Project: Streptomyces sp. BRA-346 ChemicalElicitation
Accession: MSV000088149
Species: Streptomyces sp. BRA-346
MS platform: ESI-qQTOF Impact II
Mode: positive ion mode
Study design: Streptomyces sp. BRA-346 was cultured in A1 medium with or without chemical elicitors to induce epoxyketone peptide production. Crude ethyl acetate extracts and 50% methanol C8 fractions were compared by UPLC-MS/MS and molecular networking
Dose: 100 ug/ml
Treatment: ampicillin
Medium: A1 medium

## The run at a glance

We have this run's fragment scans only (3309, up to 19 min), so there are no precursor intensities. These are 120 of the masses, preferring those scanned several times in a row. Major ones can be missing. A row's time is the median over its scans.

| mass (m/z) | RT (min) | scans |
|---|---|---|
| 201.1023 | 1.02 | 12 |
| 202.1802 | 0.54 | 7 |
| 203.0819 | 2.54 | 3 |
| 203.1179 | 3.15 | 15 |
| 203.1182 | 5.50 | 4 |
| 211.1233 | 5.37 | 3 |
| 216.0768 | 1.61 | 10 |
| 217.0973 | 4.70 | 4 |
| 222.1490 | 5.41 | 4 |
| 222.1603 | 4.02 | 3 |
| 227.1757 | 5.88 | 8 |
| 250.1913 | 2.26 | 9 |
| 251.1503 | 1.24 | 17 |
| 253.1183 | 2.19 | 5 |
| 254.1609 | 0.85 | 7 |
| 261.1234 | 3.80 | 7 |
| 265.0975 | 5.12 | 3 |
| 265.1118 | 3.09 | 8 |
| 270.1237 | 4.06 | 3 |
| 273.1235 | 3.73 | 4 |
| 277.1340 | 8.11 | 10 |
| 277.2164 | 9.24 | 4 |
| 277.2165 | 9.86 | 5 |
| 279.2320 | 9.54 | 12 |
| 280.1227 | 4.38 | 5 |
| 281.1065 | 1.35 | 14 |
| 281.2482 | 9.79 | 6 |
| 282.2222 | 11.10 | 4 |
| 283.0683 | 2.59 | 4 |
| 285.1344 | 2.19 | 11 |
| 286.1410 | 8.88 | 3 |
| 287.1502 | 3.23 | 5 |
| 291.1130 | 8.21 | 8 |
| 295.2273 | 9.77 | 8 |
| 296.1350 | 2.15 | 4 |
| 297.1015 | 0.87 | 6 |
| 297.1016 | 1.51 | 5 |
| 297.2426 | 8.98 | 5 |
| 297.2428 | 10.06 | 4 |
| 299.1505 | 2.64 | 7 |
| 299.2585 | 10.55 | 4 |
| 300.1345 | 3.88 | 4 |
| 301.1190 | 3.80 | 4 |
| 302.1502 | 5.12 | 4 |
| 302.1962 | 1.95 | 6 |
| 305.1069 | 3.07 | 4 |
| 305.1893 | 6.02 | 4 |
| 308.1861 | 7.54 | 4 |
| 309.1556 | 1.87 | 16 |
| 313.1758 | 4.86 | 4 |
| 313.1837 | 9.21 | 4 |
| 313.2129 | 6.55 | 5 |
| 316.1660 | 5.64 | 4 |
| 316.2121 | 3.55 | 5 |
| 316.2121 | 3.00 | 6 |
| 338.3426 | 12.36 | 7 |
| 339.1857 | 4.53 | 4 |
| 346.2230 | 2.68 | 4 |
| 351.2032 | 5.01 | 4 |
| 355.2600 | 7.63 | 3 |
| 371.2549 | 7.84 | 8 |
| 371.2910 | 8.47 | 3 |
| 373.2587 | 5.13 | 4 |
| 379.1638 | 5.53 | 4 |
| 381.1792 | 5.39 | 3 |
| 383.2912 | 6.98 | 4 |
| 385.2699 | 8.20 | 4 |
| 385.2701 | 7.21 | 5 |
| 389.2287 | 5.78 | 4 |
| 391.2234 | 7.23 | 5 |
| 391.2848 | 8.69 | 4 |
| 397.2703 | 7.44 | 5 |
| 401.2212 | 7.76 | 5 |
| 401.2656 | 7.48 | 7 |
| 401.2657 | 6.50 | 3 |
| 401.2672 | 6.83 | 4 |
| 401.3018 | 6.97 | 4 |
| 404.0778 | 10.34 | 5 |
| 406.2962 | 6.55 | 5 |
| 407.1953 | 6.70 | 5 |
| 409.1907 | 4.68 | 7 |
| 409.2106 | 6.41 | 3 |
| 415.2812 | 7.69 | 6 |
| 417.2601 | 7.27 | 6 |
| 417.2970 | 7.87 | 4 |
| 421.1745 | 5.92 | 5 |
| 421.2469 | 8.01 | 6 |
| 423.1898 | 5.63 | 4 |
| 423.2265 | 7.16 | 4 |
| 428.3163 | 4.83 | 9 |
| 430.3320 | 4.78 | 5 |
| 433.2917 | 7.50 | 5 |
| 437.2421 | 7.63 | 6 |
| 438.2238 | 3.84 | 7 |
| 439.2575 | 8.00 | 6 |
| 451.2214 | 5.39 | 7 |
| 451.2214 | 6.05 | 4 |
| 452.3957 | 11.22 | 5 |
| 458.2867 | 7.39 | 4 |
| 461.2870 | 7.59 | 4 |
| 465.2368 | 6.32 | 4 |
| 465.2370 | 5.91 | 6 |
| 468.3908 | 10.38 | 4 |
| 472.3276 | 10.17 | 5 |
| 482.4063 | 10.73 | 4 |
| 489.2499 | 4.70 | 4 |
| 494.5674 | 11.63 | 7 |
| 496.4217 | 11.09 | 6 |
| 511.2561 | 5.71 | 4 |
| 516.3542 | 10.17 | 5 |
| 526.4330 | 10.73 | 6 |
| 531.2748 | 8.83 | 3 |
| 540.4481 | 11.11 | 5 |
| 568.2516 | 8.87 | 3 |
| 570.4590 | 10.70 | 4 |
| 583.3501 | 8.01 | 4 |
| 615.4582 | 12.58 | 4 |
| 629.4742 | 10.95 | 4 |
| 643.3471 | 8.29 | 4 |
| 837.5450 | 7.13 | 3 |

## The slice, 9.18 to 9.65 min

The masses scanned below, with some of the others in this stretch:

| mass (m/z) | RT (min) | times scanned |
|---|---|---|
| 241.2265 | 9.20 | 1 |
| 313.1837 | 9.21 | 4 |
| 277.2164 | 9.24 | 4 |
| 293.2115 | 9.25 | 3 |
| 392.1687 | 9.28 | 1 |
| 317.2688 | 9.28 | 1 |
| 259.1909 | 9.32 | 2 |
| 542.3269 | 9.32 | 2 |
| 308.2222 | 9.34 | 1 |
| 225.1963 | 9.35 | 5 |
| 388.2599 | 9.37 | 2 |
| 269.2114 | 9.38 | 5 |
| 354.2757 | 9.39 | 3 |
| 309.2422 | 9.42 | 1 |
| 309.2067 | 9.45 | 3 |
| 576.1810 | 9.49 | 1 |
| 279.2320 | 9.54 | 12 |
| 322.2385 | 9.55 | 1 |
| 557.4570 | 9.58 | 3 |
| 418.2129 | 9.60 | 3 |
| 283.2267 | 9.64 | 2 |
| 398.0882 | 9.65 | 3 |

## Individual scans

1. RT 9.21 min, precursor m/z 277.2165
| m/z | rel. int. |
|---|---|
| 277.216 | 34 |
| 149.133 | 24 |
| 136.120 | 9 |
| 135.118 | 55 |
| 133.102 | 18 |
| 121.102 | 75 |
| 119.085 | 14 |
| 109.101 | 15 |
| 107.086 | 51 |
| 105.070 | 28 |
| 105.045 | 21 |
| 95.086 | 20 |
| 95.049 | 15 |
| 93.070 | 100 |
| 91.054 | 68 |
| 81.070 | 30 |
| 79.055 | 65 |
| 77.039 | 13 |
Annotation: The ion is C18H29O2+. (p = 1.00). Likely class: Fatty Acyls.
Peak formulas, by exact mass: 77.039: C6H5+; 79.055: C6H7+; 81.070: C6H9+; 91.054: C7H7+; 93.070: C7H9+; 95.049: C6H7O+; 95.086: C7H11+; 105.070: C8H9+; 107.086: C8H11+; 109.101: C8H13+; 119.085: C9H11+; 121.102: C9H13+; 133.102: C10H13+; 135.118: C10H15+; 149.133: C11H17+; 277.216: C18H29O2+ (precursor)

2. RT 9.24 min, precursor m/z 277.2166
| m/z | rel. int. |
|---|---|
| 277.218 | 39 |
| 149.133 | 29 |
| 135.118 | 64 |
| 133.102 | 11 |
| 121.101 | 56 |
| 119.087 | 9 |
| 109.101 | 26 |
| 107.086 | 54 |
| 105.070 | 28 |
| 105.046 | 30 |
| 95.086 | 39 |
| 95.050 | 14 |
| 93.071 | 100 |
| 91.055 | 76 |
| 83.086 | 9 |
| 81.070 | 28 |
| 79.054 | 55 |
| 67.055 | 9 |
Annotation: The ion is C18H29O2+. (p = 1.00). Likely class: Fatty Acyls.
Peak formulas, by exact mass: 67.055: C5H7+; 79.054: C6H7+; 81.070: C6H9+; 83.086: C6H11+; 91.055: C7H7+; 93.071: C7H9+; 95.050: C6H7O+; 95.086: C7H11+; 105.070: C8H9+; 107.086: C8H11+; 109.101: C8H13+; 119.087: C9H11+; 121.101: C9H13+; 133.102: C10H13+; 135.118: C10H15+; 149.133: C11H17+; 277.218: C18H29O2+ (precursor)

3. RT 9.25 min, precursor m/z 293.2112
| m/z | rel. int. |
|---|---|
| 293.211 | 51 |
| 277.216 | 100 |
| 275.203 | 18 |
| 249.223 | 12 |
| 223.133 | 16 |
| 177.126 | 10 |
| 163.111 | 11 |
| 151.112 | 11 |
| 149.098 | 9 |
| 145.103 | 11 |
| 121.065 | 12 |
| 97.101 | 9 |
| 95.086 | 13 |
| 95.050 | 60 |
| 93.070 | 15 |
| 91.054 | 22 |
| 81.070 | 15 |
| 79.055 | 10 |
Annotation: Tentative composition C18H29O3+. (p = 0.77).
Peak formulas, by exact mass: 79.055: C6H7+; 81.070: C6H9+; 91.054: C7H7+; 93.070: C7H9+; 95.050: C6H7O+; 95.086: C7H11+; 97.101: C7H13+; 121.065: C8H9O+; 145.103: C11H13+; 151.112: C10H15O+; 223.133: C13H19O3+; 249.223: C17H29O+; 275.203: C18H27O2+; 293.211: C18H29O3+ (precursor)

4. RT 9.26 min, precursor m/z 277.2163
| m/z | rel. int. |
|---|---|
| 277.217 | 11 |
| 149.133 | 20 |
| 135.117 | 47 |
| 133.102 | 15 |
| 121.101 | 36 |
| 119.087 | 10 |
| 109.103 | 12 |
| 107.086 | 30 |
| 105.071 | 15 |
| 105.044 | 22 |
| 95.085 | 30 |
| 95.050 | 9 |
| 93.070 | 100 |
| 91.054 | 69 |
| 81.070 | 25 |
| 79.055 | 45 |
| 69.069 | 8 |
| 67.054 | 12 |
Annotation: The ion is C18H29O2+. (p = 1.00). Likely class: Fatty Acyls.
Peak formulas, by exact mass: 67.054: C5H7+; 79.055: C6H7+; 81.070: C6H9+; 91.054: C7H7+; 93.070: C7H9+; 95.050: C6H7O+; 95.085: C7H11+; 105.071: C8H9+; 107.086: C8H11+; 119.087: C9H11+; 121.101: C9H13+; 133.102: C10H13+; 135.117: C10H15+; 149.133: C11H17+; 277.217: C18H29O2+ (precursor)

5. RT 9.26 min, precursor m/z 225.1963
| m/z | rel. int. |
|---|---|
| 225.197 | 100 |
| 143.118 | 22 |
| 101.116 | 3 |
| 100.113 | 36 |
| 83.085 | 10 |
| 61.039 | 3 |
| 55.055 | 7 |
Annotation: C13H24N2O, seen as [M+H]+; assigned to Dicyclohexylurea, O=C(NC1CCCCC1)NC1CCCCC1. (p = 0.99). Likely class: Organic carbonic acids and derivatives.
Candidates for C13H24N2O [M+H]+, with the chance of each: 99% Dicyclohexylurea, O=C(NC1CCCCC1)NC1CCCCC1; 1% not listed
Peak formulas, by exact mass: 55.055: C4H7+; 83.085: C6H11+; 100.113: C6H14N+; 143.118: C7H15N2O+; 225.197: C13H25N2O+ (precursor)

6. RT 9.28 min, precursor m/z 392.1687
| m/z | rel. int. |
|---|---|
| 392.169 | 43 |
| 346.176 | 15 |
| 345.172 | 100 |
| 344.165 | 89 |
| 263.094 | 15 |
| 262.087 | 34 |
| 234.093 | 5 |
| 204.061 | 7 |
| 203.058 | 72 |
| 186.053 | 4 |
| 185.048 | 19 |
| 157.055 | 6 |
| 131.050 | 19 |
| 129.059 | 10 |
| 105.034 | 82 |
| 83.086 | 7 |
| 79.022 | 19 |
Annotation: Neutral losses: CH4S to 344.165. Low-mass fragments fit 83.086 C6H11+.

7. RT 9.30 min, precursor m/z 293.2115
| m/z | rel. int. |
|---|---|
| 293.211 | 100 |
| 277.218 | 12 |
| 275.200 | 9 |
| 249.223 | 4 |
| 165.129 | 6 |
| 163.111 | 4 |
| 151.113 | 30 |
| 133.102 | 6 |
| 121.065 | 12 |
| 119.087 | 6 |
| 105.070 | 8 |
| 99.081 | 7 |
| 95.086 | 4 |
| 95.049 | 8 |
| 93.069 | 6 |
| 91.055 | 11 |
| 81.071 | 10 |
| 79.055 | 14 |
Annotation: The ion is C18H29O3+. (p = 1.00).
Candidates for C18H28O3 [M+H]+, with the chance of each: 6% 12,13(S)-EOTrE, CCC=CCC1OC1=CC=CCCCCCCCC(=O)O; 3% colnelenic acid, CCC=CCC=CC=COC=CCCCCCCC(=O)O; 91% not listed
Peak formulas, by exact mass: 79.055: C6H7+; 81.071: C6H9+; 91.055: C7H7+; 95.049: C6H7O+; 95.086: C7H11+; 99.081: C6H11O+; 105.070: C8H9+; 119.087: C9H11+; 121.065: C8H9O+; 133.102: C10H13+; 151.113: C10H15O+; 165.129: C11H17O+; 249.223: C17H29O+; 293.211: C18H29O3+ (precursor)

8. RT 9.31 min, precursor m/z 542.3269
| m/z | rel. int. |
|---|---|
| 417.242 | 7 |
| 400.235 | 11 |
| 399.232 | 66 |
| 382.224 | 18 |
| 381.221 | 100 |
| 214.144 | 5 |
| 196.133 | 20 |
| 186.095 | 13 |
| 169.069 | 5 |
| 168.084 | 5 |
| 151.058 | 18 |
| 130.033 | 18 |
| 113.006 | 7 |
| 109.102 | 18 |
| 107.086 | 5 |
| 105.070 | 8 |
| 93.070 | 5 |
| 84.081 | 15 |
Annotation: Ranked ion formulas (unconfirmed): C27H48N3O6S+ 0.15. Low-mass fragments fit 109.102 C8H13+, 107.086 C8H11+, 105.070 C8H9+, 84.081 C5H10N+. Possible markers: 84.081 (lysine or pipecolate immonium).

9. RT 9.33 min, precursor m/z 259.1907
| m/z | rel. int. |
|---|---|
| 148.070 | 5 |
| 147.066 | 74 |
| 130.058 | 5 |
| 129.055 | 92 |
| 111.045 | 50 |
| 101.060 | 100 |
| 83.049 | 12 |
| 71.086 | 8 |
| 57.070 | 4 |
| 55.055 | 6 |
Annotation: [M+H]+ of C14H26O4; probably Mono(2-ethylhexyl) adipate, CCCCC(CC)COC(=O)CCCCC(=O)O or a near isomer. (p = 0.83). Likely class: Fatty Acyls.
Candidates for C14H26O4 [M+H]+, with the chance of each: 40% Mono(2-ethylhexyl) adipate, CCCCC(CC)COC(=O)CCCCC(=O)O; 4% Diisobutyl adipate, CC(C)COC(=O)CCCCC(=O)OCC(C)C; 56% not listed
Peak formulas, by exact mass: 55.055: C4H7+; 57.070: C4H9+; 71.086: C5H11+; 83.049: C5H7O+; 101.060: C5H9O2+; 111.045: C6H7O2+; 129.055: C6H9O3+; 147.066: C6H11O4+

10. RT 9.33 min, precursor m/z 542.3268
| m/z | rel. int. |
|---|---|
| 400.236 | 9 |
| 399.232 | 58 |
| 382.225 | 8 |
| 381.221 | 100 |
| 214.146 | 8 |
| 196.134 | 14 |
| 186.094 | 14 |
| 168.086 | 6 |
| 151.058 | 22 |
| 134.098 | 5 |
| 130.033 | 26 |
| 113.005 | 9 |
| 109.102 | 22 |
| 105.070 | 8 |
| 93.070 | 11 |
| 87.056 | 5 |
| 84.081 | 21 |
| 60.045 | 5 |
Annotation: Low-mass fragments fit 109.102 C8H13+, 105.070 C8H9+, 93.070 C7H9+, 84.081 C5H10N+, 60.045 C2H6NO+. Possible markers: 84.081 (lysine or pipecolate immonium).

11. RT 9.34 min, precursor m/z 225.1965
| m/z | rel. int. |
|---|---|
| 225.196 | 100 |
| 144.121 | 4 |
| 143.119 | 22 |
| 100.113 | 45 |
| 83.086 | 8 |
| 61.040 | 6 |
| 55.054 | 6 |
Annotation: C13H24N2O, seen as [M+H]+; assigned to Dicyclohexylurea, O=C(NC1CCCCC1)NC1CCCCC1. (p = 0.99). Likely class: Organic carbonic acids and derivatives.
Candidates for C13H24N2O [M+H]+, with the chance of each: 99% Dicyclohexylurea, O=C(NC1CCCCC1)NC1CCCCC1; 1% not listed
Peak formulas, by exact mass: 55.054: C4H7+; 83.086: C6H11+; 100.113: C6H14N+; 143.119: C7H15N2O+; 225.196: C13H25N2O+ (precursor)

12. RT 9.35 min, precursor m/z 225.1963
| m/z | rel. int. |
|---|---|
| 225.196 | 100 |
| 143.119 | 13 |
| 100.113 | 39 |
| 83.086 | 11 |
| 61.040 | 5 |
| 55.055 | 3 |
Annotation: C13H24N2O, seen as [M+H]+; assigned to Dicyclohexylurea, O=C(NC1CCCCC1)NC1CCCCC1. (p = 1.00). Likely class: Organic carbonic acids and derivatives.
Candidates for C13H24N2O [M+H]+, with the chance of each: 100% Dicyclohexylurea, O=C(NC1CCCCC1)NC1CCCCC1; 0% not listed
Peak formulas, by exact mass: 55.055: C4H7+; 83.086: C6H11+; 100.113: C6H14N+; 143.119: C7H15N2O+; 225.196: C13H25N2O+ (precursor)

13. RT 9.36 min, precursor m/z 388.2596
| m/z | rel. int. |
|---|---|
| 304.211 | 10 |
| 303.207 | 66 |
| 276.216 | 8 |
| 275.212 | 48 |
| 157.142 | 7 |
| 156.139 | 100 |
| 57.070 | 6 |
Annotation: Tentative composition C22H34N3O3+. (p = 0.63).
Peak formulas, by exact mass: 57.070: C4H9+; 156.139: C9H18NO+; 275.212: C17H27N2O+; 303.207: C18H27N2O2+

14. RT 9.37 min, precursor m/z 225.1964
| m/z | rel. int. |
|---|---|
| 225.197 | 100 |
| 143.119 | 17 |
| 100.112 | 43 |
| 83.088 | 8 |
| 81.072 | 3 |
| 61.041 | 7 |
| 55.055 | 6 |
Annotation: C13H24N2O, seen as [M+H]+; assigned to Dicyclohexylurea, O=C(NC1CCCCC1)NC1CCCCC1. (p = 0.99). Likely class: Organic carbonic acids and derivatives.
Candidates for C13H24N2O [M+H]+, with the chance of each: 99% Dicyclohexylurea, O=C(NC1CCCCC1)NC1CCCCC1; 1% not listed
Peak formulas, by exact mass: 55.055: C4H7+; 100.112: C6H14N+; 143.119: C7H15N2O+; 225.197: C13H25N2O+ (precursor)

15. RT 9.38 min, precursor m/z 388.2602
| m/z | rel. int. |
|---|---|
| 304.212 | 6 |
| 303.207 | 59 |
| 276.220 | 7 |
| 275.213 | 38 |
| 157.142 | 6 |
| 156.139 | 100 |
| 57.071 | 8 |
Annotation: Tentative composition C22H34N3O3+. (p = 0.63).
Peak formulas, by exact mass: 57.071: C4H9+; 156.139: C9H18NO+; 275.213: C17H27N2O+; 303.207: C18H27N2O2+

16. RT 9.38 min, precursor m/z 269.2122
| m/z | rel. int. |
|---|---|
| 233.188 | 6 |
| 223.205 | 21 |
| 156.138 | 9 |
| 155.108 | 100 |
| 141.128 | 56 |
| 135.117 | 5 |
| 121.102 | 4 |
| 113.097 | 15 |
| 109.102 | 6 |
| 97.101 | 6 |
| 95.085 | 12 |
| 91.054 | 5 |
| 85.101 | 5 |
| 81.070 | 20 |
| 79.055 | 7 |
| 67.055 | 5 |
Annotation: The ion is C16H29O3+. (p = 0.99).
Peak formulas, by exact mass: 67.055: C5H7+; 79.055: C6H7+; 81.070: C6H9+; 85.101: C6H13+; 91.054: C7H7+; 95.085: C7H11+; 109.102: C8H13+; 113.097: C7H13O+; 121.102: C9H13+; 135.117: C10H15+; 141.128: C9H17O+; 155.108: C9H15O2+; 223.205: C15H27O+

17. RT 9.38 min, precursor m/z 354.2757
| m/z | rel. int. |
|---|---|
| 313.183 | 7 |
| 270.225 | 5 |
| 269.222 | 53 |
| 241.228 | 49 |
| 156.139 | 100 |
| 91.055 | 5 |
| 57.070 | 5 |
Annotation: Tentative composition C19H36N3O3+. (p = 0.50).
Peak formulas, by exact mass: 57.070: C4H9+; 91.055: C7H7+; 156.139: C9H18NO+; 241.228: C14H29N2O+; 269.222: C15H29N2O2+

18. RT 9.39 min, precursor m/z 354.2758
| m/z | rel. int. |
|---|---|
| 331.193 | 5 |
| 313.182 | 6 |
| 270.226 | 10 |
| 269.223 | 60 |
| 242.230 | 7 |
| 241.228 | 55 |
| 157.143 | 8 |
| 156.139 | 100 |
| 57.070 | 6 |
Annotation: Tentative composition C19H36N3O3+. (p = 0.50).
Peak formulas, by exact mass: 57.070: C4H9+; 156.139: C9H18NO+; 241.228: C14H29N2O+; 269.223: C15H29N2O2+

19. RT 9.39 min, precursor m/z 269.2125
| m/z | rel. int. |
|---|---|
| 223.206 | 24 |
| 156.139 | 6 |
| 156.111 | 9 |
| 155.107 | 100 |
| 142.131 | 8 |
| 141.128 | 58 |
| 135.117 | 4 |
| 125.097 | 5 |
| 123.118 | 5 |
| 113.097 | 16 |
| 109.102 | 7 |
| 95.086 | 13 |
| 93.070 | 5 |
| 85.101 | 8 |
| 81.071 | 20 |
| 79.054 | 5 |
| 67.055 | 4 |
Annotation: Tentatively the lipid FA 16:2;O (C16H28O3, [M+H]+). (p = 0.55).
Peak formulas, by exact mass: 67.055: C5H7+; 79.054: C6H7+; 81.071: C6H9+; 85.101: C6H13+; 93.070: C7H9+; 95.086: C7H11+; 109.102: C8H13+; 113.097: C7H13O+; 123.118: C9H15+; 125.097: C8H13O+; 135.117: C10H15+; 141.128: C9H17O+; 155.107: C9H15O2+; 223.206: C15H27O+

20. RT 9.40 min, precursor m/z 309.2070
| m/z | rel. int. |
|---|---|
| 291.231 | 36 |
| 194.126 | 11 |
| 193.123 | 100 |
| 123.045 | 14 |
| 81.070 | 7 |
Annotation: Tentative composition C18H29O4+. (p = 0.79).
Peak formulas, by exact mass: 81.070: C6H9+; 123.045: C7H7O2+; 193.123: C12H17O2+

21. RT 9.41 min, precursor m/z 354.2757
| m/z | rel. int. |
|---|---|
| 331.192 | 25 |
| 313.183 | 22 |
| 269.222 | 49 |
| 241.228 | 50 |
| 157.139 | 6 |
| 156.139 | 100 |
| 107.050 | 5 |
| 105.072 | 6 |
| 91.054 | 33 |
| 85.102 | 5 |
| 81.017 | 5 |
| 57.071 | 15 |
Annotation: Tentative composition C19H36N3O3+. (p = 0.50).
Peak formulas, by exact mass: 57.071: C4H9+; 85.102: C6H13+; 91.054: C7H7+; 107.050: C7H7O+; 156.139: C9H18NO+; 241.228: C14H29N2O+

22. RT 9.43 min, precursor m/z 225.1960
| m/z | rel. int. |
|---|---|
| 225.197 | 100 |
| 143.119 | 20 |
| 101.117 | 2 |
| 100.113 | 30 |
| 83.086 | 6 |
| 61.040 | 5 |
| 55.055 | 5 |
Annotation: Dicyclohexylurea, C13H24N2O, [M+H]+, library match (level 2). SMILES O=C(NC1CCCCC1)NC1CCCCC1. Class: Organic acids and derivatives > Organic carbonic acids and derivatives.
Peak formulas, by exact mass: 55.055: C4H7+; 83.086: C6H11+; 100.113: C6H14N+; 143.119: C7H15N2O+; 225.197: C13H25N2O+ (precursor)

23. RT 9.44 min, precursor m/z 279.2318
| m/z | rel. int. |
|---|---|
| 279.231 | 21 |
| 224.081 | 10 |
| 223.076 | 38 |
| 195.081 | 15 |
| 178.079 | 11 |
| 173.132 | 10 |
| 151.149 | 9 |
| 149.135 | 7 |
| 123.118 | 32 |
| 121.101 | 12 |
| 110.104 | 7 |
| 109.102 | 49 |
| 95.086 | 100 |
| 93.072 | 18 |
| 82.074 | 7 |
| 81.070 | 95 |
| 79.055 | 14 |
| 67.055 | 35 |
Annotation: The ion is C18H31O2+. (p = 1.00). Likely class: Fatty Acyls.
Peak formulas, by exact mass: 67.055: C5H7+; 79.055: C6H7+; 81.070: C6H9+; 95.086: C7H11+; 109.102: C8H13+; 121.101: C9H13+; 123.118: C9H15+; 151.149: C11H19+; 279.231: C18H31O2+ (precursor)

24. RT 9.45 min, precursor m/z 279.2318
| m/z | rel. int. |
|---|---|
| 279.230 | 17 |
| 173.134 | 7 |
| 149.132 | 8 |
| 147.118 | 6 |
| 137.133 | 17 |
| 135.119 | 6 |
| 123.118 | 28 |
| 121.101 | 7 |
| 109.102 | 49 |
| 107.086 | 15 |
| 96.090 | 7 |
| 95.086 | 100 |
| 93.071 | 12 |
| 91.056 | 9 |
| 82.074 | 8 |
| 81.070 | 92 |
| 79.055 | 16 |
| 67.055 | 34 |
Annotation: Probably FA 18:3, C18H30O2, as [M+H]+. (p = 0.81).
Peak formulas, by exact mass: 67.055: C5H7+; 79.055: C6H7+; 81.070: C6H9+; 93.071: C7H9+; 95.086: C7H11+; 107.086: C8H11+; 109.102: C8H13+; 123.118: C9H15+; 137.133: C10H17+; 147.118: C11H15+; 279.230: C18H31O2+ (precursor)

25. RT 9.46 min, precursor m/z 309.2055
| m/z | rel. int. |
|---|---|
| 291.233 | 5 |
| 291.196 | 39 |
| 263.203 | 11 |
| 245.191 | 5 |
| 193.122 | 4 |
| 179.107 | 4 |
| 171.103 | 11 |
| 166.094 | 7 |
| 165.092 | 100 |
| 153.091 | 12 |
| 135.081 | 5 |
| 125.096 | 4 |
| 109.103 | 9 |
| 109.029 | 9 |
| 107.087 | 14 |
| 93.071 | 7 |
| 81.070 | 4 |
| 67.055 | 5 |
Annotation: The ion is C18H29O4+. (p = 1.00).
Peak formulas, by exact mass: 67.055: C5H7+; 81.070: C6H9+; 93.071: C7H9+; 109.029: C6H5O2+; 125.096: C8H13O+; 135.081: C9H11O+; 153.091: C9H13O2+; 165.092: C10H13O2+; 179.107: C11H15O2+; 245.191: C17H25O+; 263.203: C17H27O2+; 291.196: C18H27O3+

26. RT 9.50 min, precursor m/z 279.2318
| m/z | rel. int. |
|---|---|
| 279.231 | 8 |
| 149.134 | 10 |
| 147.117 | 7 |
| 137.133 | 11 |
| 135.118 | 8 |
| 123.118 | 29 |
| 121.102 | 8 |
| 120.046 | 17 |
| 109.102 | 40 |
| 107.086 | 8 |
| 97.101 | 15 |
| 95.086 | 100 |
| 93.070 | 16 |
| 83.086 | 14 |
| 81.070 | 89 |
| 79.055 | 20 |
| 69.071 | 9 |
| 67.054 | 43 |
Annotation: The ion is C18H31O2+. (p = 1.00). Likely class: Fatty Acyls.
Peak formulas, by exact mass: 67.054: C5H7+; 69.071: C5H9+; 79.055: C6H7+; 81.070: C6H9+; 83.086: C6H11+; 93.070: C7H9+; 95.086: C7H11+; 97.101: C7H13+; 107.086: C8H11+; 109.102: C8H13+; 121.102: C9H13+; 123.118: C9H15+; 135.118: C10H15+; 137.133: C10H17+; 147.117: C11H15+; 149.134: C11H17+; 279.231: C18H31O2+ (precursor)

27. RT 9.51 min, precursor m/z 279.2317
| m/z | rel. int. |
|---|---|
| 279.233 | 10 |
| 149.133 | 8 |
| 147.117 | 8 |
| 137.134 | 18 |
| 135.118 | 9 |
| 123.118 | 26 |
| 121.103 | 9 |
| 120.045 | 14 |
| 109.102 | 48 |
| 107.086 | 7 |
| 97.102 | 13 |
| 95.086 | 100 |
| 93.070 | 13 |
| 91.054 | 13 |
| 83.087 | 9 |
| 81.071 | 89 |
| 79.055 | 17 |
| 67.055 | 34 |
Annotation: The ion is C18H31O2+. (p = 1.00). Likely class: Fatty Acyls.
Peak formulas, by exact mass: 67.055: C5H7+; 79.055: C6H7+; 81.071: C6H9+; 83.087: C6H11+; 91.054: C7H7+; 93.070: C7H9+; 95.086: C7H11+; 97.102: C7H13+; 107.086: C8H11+; 109.102: C8H13+; 123.118: C9H15+; 135.118: C10H15+; 137.134: C10H17+; 147.117: C11H15+; 149.133: C11H17+; 279.233: C18H31O2+ (precursor)

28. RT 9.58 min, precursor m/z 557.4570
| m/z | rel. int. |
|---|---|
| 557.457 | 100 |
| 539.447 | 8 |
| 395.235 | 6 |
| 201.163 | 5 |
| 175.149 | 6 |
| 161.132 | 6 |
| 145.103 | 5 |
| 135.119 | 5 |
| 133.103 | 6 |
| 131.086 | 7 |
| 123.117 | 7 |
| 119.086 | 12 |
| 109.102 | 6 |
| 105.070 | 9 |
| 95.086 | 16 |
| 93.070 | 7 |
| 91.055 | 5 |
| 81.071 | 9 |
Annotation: Elutes with scan 24, and together they fit one molecule, C18H30O2, as [M+H]+ there and [2M+H]+ here. Without that clue: Neutral losses: H2O to 539.447. Low-mass fragments fit 145.103 C11H13+, 131.086 C10H11+, 123.117 C9H15+, 119.086 C9H11+, 109.102 C8H13+, 105.070 C8H9+, 95.086 C7H11+, 93.070 C7H9+, 91.055 C7H7+, 81.071 C6H9+. Possible markers: 91.055 (benzyl or tropylium).

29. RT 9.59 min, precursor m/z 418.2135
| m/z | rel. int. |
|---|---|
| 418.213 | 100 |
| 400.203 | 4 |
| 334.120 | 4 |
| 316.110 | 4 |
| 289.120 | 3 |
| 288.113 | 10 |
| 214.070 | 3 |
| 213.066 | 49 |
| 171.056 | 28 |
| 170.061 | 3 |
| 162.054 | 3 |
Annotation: Ion C25H28N3O3+, likely [M+H]+ of C25H27N3O3; structure open. (p = 0.78).
Peak formulas, by exact mass: 170.061: C11H8NO+; 171.056: C10H7N2O+; 213.066: C12H9N2O2+; 288.113: C18H14N3O+; 316.110: C19H14N3O2+; 334.120: C19H16N3O3+; 400.203: C25H26N3O2+; 418.213: C25H28N3O3+ (precursor)

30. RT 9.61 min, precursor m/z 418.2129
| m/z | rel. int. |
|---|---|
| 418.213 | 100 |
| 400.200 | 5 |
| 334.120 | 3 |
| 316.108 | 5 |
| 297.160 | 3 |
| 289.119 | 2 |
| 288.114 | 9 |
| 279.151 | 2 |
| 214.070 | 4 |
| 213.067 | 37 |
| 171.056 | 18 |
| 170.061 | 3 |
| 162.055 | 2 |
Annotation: Ion C25H28N3O3+, likely [M+H]+ of C25H27N3O3; structure open. (p = 0.78).
Peak formulas, by exact mass: 162.055: C9H8NO2+; 170.061: C11H8NO+; 171.056: C10H7N2O+; 213.067: C12H9N2O2+; 279.151: C18H19N2O+; 288.114: C18H14N3O+; 297.160: C18H21N2O2+; 316.108: C19H14N3O2+; 334.120: C19H16N3O3+; 418.213: C25H28N3O3+ (precursor)

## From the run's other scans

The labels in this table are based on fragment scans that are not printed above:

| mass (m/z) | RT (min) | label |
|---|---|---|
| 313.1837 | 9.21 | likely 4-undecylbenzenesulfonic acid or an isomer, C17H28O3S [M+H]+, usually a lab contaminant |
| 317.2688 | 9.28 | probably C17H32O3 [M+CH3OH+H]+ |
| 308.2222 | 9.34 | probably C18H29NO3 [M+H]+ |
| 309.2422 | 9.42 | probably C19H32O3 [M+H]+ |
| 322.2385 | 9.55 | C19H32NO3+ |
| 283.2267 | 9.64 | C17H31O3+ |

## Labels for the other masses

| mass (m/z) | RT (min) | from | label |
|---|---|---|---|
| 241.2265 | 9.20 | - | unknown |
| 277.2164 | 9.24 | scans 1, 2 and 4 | C18H29O2+ |
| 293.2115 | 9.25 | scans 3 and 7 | tentatively C18H29O3+ |
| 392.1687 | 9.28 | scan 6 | unknown |
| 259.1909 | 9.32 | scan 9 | likely Mono(2-ethylhexyl) adipate or an isomer, C14H26O4 [M+H]+, usually a lab contaminant |
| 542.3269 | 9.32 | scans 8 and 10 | unknown |
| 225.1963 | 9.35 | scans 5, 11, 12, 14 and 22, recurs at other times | Dicyclohexylurea, C13H24N2O [M+H]+, usually a lab contaminant (perhaps background, or a peak's tail) |
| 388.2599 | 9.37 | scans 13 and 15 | tentatively C22H34N3O3+ |
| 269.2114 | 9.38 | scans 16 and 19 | tentatively FA 16:2;O, C16H28O3 [M+H]+ |
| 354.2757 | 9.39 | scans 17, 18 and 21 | tentatively C19H36N3O3+ |
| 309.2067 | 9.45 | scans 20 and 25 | tentatively C18H29O4+ |
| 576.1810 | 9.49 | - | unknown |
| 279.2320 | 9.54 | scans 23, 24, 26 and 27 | likely FA 18:3, C18H30O2 [M+H]+ |
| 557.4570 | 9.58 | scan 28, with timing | probably [2M+H]+ of the molecule that gives 279.2320 (likely FA 18:3) |
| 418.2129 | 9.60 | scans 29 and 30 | probably C25H27N3O3 [M+H]+ |
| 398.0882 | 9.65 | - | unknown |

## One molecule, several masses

- At 9.54 min, 2 masses probably come from one molecule, likely FA 18:3 (C18H30O2): 279.2320 [M+H]+ and 557.4570 [2M+H]+.